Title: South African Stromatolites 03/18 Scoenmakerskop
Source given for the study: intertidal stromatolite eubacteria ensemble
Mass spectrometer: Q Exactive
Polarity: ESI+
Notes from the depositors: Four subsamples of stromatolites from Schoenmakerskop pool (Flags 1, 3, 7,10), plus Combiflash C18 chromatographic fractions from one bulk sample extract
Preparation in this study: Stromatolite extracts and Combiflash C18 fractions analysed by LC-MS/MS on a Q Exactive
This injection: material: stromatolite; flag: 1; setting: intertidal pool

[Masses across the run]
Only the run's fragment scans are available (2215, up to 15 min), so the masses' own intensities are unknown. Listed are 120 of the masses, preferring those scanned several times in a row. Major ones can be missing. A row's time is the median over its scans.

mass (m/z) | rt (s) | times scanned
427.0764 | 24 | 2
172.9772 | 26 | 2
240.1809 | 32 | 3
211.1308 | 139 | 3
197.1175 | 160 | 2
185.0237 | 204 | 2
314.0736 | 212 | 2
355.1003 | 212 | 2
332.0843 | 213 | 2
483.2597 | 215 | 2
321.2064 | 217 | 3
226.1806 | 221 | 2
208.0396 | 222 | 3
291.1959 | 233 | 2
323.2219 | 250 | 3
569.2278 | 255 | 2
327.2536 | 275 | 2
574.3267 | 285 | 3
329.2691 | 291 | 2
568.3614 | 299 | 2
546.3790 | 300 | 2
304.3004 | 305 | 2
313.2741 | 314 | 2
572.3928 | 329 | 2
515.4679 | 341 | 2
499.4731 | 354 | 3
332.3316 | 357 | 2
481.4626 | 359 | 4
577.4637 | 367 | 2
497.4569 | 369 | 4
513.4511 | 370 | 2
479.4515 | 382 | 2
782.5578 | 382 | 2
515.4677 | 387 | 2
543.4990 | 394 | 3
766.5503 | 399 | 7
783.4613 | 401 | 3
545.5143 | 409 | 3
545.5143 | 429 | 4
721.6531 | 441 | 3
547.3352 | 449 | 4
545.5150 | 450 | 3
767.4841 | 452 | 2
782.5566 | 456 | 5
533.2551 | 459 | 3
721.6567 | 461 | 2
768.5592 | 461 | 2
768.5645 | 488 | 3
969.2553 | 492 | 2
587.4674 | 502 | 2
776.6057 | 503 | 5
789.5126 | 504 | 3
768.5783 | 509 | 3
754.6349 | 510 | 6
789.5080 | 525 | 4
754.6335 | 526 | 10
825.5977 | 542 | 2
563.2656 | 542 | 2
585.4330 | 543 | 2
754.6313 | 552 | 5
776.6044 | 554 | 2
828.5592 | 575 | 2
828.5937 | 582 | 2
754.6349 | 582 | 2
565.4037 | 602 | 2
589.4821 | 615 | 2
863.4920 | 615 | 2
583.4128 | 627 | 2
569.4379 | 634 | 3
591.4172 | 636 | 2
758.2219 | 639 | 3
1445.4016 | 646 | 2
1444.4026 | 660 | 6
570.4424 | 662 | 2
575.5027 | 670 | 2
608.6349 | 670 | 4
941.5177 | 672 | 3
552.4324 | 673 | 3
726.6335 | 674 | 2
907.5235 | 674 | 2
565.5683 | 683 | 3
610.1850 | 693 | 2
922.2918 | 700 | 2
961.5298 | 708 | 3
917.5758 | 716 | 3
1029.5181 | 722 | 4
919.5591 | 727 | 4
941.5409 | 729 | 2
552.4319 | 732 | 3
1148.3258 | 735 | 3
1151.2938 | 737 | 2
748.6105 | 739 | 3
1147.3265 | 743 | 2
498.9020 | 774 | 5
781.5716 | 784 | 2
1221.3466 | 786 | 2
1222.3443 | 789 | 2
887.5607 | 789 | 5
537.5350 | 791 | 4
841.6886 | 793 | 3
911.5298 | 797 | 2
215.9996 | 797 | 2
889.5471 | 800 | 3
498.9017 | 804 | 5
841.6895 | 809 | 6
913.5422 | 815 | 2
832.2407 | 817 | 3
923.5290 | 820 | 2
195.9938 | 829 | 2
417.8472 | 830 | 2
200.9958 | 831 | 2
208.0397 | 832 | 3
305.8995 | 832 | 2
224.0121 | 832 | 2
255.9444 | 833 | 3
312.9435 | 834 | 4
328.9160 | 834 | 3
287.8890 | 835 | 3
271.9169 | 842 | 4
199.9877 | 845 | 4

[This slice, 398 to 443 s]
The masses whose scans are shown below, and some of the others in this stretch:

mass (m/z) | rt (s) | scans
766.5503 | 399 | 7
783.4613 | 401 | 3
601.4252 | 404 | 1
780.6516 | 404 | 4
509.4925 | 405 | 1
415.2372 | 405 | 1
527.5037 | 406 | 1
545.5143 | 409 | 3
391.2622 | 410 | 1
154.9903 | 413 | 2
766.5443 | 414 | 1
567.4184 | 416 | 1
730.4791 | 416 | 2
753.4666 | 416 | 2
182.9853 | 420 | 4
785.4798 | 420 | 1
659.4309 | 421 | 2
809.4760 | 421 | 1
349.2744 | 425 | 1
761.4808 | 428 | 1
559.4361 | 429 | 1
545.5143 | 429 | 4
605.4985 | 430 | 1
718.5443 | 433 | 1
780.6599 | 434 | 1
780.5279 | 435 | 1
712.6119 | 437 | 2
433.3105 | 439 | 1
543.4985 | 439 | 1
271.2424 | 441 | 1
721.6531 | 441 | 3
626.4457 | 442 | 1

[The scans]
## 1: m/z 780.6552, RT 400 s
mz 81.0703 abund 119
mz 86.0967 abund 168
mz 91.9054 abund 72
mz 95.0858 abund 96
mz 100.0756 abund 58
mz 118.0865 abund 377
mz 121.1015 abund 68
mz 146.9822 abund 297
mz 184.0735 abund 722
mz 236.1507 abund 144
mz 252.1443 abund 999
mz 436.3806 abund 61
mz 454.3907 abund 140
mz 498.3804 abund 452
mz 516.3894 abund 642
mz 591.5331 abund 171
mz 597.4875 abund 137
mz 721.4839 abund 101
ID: Low-mass fragments fit 121.1015 C9H13+, 118.0865 C5H12NO2+, 100.0756 C5H10NO+, 95.0858 C7H11+, 86.0967 C5H12N+, 81.0703 C6H9+.

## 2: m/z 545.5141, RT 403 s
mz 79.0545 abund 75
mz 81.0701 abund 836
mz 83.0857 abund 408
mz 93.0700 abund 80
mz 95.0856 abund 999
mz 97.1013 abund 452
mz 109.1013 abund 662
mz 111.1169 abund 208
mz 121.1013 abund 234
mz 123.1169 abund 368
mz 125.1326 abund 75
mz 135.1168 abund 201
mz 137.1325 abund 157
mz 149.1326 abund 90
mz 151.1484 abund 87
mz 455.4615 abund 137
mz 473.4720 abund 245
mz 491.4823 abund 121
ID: Likely formula C33H68O5 ([M+H]+, ion C33H69O5+).
Fragment ions: 79.0545: C6H7+; 81.0701: C6H9+; 83.0857: C6H11+; 93.0700: C7H9+; 95.0856: C7H11+; 97.1013: C7H13+; 109.1013: C8H13+; 111.1169: C8H15+; 121.1013: C9H13+; 123.1169: C9H15+; 125.1326: C9H17+; 135.1168: C10H15+; 137.1325: C10H17+; 149.1326: C11H17+; 151.1484: C11H19+; 455.4615: C33H59+; 473.4720: C33H61O+; 491.4823: C33H63O2+ (loss of 3 H2O)

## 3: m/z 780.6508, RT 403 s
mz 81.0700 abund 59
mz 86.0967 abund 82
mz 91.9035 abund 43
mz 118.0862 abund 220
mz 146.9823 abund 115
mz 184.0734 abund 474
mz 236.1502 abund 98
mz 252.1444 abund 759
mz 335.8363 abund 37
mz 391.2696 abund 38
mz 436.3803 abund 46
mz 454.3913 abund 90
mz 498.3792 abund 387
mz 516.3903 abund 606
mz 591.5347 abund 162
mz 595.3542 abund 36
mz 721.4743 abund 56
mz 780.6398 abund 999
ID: Low-mass fragments fit 118.0862 C5H12NO2+, 86.0967 C5H12N+, 81.0700 C6H9+.

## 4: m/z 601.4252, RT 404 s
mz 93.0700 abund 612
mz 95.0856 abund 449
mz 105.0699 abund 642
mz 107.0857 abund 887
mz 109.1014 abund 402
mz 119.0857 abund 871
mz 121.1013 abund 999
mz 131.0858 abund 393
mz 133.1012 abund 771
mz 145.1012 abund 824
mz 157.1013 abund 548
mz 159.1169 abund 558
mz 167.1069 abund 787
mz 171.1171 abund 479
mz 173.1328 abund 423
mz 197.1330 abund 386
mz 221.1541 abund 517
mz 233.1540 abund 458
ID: Ion formula C40H57O4+; adduct and structure open. Likely class: Prenol lipids.
Fragment ions: 93.0700: C7H9+; 95.0856: C7H11+; 105.0699: C8H9+; 107.0857: C8H11+; 109.1014: C8H13+; 119.0857: C9H11+; 121.1013: C9H13+; 131.0858: C10H11+; 133.1012: C10H13+; 145.1012: C11H13+; 157.1013: C12H13+; 159.1169: C12H15+; 167.1069: C10H15O2+; 171.1171: C13H15+; 173.1328: C13H17+; 197.1330: C15H17+; 221.1541: C14H21O2+; 233.1540: C15H21O2+

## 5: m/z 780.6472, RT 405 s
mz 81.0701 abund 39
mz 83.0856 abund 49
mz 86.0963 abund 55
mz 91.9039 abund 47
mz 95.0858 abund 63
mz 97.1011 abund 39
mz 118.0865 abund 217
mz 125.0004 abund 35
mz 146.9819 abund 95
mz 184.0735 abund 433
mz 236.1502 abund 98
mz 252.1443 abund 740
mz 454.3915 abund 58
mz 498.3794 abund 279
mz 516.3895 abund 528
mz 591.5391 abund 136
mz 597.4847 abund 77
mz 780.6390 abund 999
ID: Low-mass fragments fit 118.0865 C5H12NO2+, 97.1011 C7H13+, 95.0858 C7H11+, 86.0963 C5H12N+, 83.0856 C6H11+, 81.0701 C6H9+.

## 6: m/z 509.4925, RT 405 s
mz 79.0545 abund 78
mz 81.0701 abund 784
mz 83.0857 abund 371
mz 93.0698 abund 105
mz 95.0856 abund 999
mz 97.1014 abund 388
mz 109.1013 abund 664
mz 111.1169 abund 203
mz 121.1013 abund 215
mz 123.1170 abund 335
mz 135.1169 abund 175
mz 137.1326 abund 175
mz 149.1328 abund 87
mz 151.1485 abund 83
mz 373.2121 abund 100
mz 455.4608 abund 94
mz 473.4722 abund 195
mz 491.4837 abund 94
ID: Appears at about the same time as scan 2, and together they fit one molecule, C33H68O5, as [M+H]+ there and [M+H-2H2O]+ here. So this ion is probably C33H65O3+.
Fragment ions: 79.0545: C6H7+; 81.0701: C6H9+; 83.0857: C6H11+; 93.0698: C7H9+; 95.0856: C7H11+; 97.1014: C7H13+; 109.1013: C8H13+; 111.1169: C8H15+; 121.1013: C9H13+; 123.1170: C9H15+; 135.1169: C10H15+; 137.1326: C10H17+; 149.1328: C11H17+; 151.1485: C11H19+; 455.4608: C33H59+ (loss of 3 H2O); 473.4722: C33H61O+ (loss of 2 H2O); 491.4837: C33H63O2+ (loss of H2O)

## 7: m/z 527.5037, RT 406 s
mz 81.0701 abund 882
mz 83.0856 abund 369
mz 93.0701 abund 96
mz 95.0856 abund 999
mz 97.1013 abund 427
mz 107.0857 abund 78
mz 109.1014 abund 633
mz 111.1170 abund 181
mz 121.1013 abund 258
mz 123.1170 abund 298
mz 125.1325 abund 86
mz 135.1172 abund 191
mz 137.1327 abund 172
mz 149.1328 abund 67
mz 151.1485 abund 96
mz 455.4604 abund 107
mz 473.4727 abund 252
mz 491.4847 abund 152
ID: Comes out with scan 2, and together they fit one molecule, C33H68O5, as [M+H]+ there and [M+H-H2O]+ here. That would make the ion C33H67O4+.
Fragment ions: 81.0701: C6H9+; 83.0856: C6H11+; 93.0701: C7H9+; 95.0856: C7H11+; 97.1013: C7H13+; 107.0857: C8H11+; 109.1014: C8H13+; 111.1170: C8H15+; 121.1013: C9H13+; 123.1170: C9H15+; 125.1325: C9H17+; 135.1172: C10H15+; 137.1327: C10H17+; 149.1328: C11H17+; 151.1485: C11H19+; 455.4604: C33H59+; 473.4727: C33H61O+ (loss of 3 H2O); 491.4847: C33H63O2+ (loss of 2 H2O)

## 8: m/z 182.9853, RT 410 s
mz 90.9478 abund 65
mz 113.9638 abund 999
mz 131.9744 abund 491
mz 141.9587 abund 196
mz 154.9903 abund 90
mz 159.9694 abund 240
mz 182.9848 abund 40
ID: Likely inorganic or metal-containing ion.

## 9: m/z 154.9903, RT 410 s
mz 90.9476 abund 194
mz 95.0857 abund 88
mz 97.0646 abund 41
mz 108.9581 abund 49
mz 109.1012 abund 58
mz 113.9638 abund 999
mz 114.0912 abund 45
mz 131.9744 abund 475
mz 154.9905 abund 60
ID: Likely iron adduct ion: FeC4H7N2O+.

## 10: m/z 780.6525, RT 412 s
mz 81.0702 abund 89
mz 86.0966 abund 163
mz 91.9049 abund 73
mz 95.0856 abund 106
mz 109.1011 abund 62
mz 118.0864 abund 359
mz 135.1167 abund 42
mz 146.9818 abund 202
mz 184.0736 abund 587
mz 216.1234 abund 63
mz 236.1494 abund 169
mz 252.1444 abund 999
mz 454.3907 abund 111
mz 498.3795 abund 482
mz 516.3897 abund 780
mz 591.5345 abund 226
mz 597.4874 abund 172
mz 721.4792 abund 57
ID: Low-mass fragments fit 118.0864 C5H12NO2+, 109.1011 C8H13+, 95.0856 C7H11+, 86.0966 C5H12N+, 81.0702 C6H9+.

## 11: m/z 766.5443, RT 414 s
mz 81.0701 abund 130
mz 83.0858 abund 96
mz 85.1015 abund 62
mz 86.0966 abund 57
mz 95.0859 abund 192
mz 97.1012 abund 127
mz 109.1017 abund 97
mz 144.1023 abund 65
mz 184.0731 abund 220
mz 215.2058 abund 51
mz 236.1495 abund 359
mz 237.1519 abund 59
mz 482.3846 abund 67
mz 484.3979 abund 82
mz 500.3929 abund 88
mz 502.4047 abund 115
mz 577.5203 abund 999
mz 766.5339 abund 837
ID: Low-mass fragments fit 144.1023 C7H14NO2+, 109.1017 C8H13+, 97.1012 C7H13+, 95.0859 C7H11+, 86.0966 C5H12N+, 85.1015 C6H13+, 83.0858 C6H11+, 81.0701 C6H9+.

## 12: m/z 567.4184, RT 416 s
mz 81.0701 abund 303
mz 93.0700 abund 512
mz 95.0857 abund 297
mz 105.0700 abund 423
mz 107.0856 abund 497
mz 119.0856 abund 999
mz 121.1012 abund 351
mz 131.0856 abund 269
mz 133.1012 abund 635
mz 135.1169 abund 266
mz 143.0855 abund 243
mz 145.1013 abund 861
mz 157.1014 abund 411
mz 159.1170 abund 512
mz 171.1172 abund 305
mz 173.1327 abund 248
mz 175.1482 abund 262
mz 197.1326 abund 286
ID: Ion formula C40H55O2+; adduct and structure open.
Fragment ions: 81.0701: C6H9+; 93.0700: C7H9+; 95.0857: C7H11+; 105.0700: C8H9+; 107.0856: C8H11+; 119.0856: C9H11+; 121.1012: C9H13+; 131.0856: C10H11+; 133.1012: C10H13+; 135.1169: C10H15+; 143.0855: C11H11+; 145.1013: C11H13+; 157.1014: C12H13+; 159.1170: C12H15+; 171.1172: C13H15+; 173.1327: C13H17+; 175.1482: C13H19+; 197.1326: C15H17+

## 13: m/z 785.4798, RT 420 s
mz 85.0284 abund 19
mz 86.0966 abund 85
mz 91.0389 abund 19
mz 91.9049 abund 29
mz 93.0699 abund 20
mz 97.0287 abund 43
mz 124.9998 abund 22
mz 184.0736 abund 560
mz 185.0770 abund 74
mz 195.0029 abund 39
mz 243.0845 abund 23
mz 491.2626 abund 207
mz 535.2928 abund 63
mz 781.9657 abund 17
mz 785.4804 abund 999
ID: Low-mass fragments fit 97.0287 C5H5O2+, 86.0966 C5H12N+.

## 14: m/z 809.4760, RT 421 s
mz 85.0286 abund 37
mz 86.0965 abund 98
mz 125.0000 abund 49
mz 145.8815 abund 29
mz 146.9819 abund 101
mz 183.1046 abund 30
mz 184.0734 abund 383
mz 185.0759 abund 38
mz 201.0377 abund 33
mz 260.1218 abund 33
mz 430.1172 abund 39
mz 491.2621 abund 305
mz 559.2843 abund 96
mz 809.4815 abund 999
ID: Low-mass fragments fit 86.0965 C5H12N+, 85.0286 C4H5O2+.

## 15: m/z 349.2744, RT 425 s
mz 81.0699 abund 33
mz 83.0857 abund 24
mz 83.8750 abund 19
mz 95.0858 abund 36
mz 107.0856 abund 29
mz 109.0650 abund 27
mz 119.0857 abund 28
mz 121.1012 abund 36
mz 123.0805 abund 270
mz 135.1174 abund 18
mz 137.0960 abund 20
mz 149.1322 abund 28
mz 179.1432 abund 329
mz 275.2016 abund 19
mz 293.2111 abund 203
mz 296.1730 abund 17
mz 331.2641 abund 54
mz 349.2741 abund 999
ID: Ion formula C22H37O3+; adduct and structure open.
Fragment ions: 81.0699: C6H9+; 83.0857: C6H11+; 95.0858: C7H11+; 107.0856: C8H11+; 109.0650: C7H9O+; 119.0857: C9H11+; 121.1012: C9H13+; 123.0805: C8H11O+; 135.1174: C10H15+; 137.0960: C9H13O+; 149.1322: C11H17+; 179.1432: C12H19O+; 275.2016: C18H27O2+ (loss of C4H10O); 293.2111: C18H29O3+ (loss of C4H8); 331.2641: C22H35O2+ (loss of H2O); 349.2741: precursor

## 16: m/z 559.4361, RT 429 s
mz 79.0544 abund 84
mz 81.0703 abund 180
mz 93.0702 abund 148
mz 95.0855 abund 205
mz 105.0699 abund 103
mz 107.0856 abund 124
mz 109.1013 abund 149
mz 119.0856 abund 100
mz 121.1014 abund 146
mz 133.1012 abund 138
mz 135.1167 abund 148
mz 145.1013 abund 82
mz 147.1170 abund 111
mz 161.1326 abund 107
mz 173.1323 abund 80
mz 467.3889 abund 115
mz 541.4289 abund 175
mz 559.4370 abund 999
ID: Ion formula C35H59O5+; adduct and structure open.
Fragment ions: 79.0544: C6H7+; 81.0703: C6H9+; 93.0702: C7H9+; 95.0855: C7H11+; 105.0699: C8H9+; 107.0856: C8H11+; 109.1013: C8H13+; 119.0856: C9H11+; 121.1014: C9H13+; 133.1012: C10H13+; 135.1167: C10H15+; 145.1013: C11H13+; 147.1170: C11H15+; 161.1326: C12H17+; 173.1323: C13H17+; 467.3889: C32H51O2+ (loss of C3H8O3); 559.4370: precursor

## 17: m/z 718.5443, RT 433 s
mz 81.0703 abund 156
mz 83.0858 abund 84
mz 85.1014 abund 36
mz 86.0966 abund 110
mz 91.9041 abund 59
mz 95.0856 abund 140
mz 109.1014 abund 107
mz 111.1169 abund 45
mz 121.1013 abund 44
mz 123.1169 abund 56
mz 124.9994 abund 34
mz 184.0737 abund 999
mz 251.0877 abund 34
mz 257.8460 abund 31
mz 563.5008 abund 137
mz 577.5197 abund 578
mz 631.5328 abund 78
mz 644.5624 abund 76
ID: Low-mass fragments fit 123.1169 C9H15+, 109.1014 C8H13+, 95.0856 C7H11+, 86.0966 C5H12N+, 83.0858 C6H11+, 81.0703 C6H9+.

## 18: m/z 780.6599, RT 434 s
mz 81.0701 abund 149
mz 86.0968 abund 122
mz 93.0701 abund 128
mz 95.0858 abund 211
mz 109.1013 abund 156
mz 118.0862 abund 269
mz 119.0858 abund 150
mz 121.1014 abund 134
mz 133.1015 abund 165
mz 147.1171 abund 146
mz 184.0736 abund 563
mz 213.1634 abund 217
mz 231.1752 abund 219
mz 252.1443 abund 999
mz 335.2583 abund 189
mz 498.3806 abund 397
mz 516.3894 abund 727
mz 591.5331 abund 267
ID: Low-mass fragments fit 147.1171 C11H15+, 133.1015 C10H13+, 121.1014 C9H13+, 119.0858 C9H11+, 118.0862 C5H12NO2+, 109.1013 C8H13+, 95.0858 C7H11+, 93.0701 C7H9+, 86.0968 C5H12N+, 81.0701 C6H9+.

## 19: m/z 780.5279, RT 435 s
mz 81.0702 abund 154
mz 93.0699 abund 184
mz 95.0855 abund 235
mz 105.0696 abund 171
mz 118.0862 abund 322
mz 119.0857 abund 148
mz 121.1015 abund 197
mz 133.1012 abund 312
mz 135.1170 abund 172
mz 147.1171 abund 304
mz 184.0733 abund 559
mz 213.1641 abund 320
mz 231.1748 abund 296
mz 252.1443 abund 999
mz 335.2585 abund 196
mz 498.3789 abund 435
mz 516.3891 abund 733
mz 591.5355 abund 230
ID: Low-mass fragments fit 147.1171 C11H15+, 135.1170 C10H15+, 133.1012 C10H13+, 121.1015 C9H13+, 119.0857 C9H11+, 118.0862 C5H12NO2+, 105.0696 C8H9+, 95.0855 C7H11+, 93.0699 C7H9+, 81.0702 C6H9+.

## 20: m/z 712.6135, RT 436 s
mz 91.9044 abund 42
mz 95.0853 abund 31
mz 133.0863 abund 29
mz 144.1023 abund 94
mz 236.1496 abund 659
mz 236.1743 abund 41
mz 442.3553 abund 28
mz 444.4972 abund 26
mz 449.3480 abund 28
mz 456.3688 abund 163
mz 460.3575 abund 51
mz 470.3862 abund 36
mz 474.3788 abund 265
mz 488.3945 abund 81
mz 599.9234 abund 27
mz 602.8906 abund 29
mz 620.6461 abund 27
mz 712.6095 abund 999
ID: Best ion formula, uncertain: C42H82NO7+.
Fragment ions: 95.0853: C7H11+; 144.1023: C7H14NO2+; 236.1496: C10H22NO5+; 449.3480: C24H49O7+; 456.3688: C26H50NO5+; 470.3862: C27H52NO5+; 474.3788: C26H52NO6+; 488.3945: C27H54NO6+; 712.6095: precursor

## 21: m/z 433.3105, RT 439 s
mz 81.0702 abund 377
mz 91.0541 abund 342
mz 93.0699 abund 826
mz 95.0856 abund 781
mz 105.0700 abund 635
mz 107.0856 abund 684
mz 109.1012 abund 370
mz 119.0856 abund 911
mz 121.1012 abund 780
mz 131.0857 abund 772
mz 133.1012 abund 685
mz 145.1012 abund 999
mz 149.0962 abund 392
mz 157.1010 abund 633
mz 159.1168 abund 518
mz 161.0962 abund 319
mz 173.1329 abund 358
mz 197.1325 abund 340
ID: Ion formula C30H41O2+; adduct and structure open.
Fragment ions: 81.0702: C6H9+; 91.0541: C7H7+; 93.0699: C7H9+; 95.0856: C7H11+; 105.0700: C8H9+; 107.0856: C8H11+; 109.1012: C8H13+; 119.0856: C9H11+; 121.1012: C9H13+; 131.0857: C10H11+; 133.1012: C10H13+; 145.1012: C11H13+; 149.0962: C10H13O+; 157.1010: C12H13+; 159.1168: C12H15+; 161.0962: C11H13O+; 173.1329: C13H17+; 197.1325: C15H17+

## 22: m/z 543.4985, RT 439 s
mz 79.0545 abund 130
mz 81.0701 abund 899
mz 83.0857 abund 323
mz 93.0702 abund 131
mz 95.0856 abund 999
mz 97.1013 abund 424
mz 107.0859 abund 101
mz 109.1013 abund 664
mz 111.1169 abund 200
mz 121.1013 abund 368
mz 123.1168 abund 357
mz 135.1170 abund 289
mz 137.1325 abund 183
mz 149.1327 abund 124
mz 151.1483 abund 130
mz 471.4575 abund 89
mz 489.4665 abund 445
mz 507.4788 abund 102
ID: Likely formula C33H66O5 ([M+H]+, ion C33H67O5+).
Possible structures for C33H66O5 [M+H]+ (probability): 2-[2,2,3,3-tetrakis(2-hydroxyethyl)cyclotricosyl]ethanol, OCCC1CCCCCCCCCCCCCCCCCCCCC(CCO)(CCO)C1(CCO)CCO: 10%; cyclotritriacontane-1,1,2,2,3-pentol, OC1CCCCCCCCCCCCCCCCCCCCCCCCCCCCCCC(O)(O)C1(O)O: 10%; [2,2,3,3-tetrakis(hydroxymethyl)cyclooctacosyl]methanol, OCC1CCCCCCCCCCCCCCCCCCCCCCCCCC(CO)(CO)C1(CO)CO: 7%; something else: 73%
Fragment ions: 79.0545: C6H7+; 81.0701: C6H9+; 83.0857: C6H11+; 93.0702: C7H9+; 95.0856: C7H11+; 97.1013: C7H13+; 107.0859: C8H11+; 109.1013: C8H13+; 111.1169: C8H15+; 121.1013: C9H13+; 123.1168: C9H15+; 135.1170: C10H15+; 137.1325: C10H17+; 149.1327: C11H17+; 151.1483: C11H19+; 471.4575: C33H59O+; 489.4665: C33H61O2+ (loss of 3 H2O); 507.4788: C33H63O3+ (loss of 2 H2O)

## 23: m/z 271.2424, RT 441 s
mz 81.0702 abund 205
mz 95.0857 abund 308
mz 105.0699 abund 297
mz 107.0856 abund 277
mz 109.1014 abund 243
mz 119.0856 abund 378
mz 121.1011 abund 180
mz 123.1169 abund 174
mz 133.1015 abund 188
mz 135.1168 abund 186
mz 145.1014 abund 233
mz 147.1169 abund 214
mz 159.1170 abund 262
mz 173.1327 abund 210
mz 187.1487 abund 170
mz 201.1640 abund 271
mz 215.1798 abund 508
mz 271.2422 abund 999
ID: Ion formula C20H31+; adduct and structure open.
Fragment ions: 81.0702: C6H9+; 95.0857: C7H11+; 105.0699: C8H9+; 107.0856: C8H11+; 109.1014: C8H13+; 119.0856: C9H11+; 121.1011: C9H13+; 123.1169: C9H15+; 133.1015: C10H13+; 135.1168: C10H15+; 145.1014: C11H13+; 147.1169: C11H15+; 159.1170: C12H15+; 173.1327: C13H17+ (loss of C7H14); 187.1487: C14H19+ (loss of C6H12); 201.1640: C15H21+ (loss of C5H10); 215.1798: C16H23+ (loss of C4H8); 271.2422: precursor

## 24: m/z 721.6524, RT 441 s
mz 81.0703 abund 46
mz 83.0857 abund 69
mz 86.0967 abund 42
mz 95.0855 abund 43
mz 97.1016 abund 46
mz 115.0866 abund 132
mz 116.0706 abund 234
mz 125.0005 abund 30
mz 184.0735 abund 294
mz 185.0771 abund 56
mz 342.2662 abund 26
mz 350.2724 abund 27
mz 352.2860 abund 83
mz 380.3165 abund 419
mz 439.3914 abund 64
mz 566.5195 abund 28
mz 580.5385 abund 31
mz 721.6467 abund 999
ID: Low-mass fragments fit 116.0706 C5H10NO2+, 115.0866 C5H11N2O+, 97.1016 C7H13+, 95.0855 C7H11+, 86.0967 C5H12N+, 83.0857 C6H11+, 81.0703 C6H9+.

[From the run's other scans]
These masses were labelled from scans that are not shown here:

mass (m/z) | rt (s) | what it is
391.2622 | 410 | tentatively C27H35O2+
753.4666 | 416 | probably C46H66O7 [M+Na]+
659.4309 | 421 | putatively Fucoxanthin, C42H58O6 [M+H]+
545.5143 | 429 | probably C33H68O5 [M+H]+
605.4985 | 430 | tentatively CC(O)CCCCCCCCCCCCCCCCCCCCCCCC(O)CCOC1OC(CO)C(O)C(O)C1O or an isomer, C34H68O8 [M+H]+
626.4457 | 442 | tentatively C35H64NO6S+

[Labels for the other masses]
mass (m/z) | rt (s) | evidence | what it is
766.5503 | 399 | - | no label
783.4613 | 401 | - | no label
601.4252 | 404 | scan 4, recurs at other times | C40H57O4+ (perhaps background, or a peak's tail)
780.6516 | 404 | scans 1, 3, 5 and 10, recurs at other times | no label (perhaps background, or a peak's tail)
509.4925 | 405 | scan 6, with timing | probably [M+H-2H2O]+ of the molecule that gives 545.5143 (C33H68O5)
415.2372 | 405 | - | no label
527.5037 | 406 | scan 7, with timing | probably [M+H-H2O]+ of the molecule that gives 545.5143 (C33H68O5)
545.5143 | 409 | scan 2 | probably C33H68O5 [M+H]+
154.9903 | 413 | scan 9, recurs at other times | probably an iron adduct ion (perhaps background, or a peak's tail)
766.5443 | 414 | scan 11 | no label
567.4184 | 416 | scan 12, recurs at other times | C40H55O2+ (perhaps background, or a peak's tail)
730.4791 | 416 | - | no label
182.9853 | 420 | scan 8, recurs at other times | probably an inorganic or metal-containing ion (perhaps background, or a peak's tail)
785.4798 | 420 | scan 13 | no label
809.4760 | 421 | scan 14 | no label
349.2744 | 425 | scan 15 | C22H37O3+
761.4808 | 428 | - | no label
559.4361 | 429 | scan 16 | C35H59O5+
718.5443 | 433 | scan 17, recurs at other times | no label (perhaps background, or a peak's tail)
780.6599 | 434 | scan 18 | no label
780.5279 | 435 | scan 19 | no label
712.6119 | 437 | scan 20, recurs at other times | tentatively C42H82NO7+ (perhaps background, or a peak's tail)
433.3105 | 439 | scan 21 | C30H41O2+
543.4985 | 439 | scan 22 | probably C33H66O5 [M+H]+
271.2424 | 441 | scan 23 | C20H31+
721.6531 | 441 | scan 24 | no label

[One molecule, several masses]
- At 409 s, 3 masses probably come from one molecule, C33H68O5: 545.5143 [M+H]+, 527.5037 [M+H-H2O]+ and 509.4925 [M+H-2H2O]+.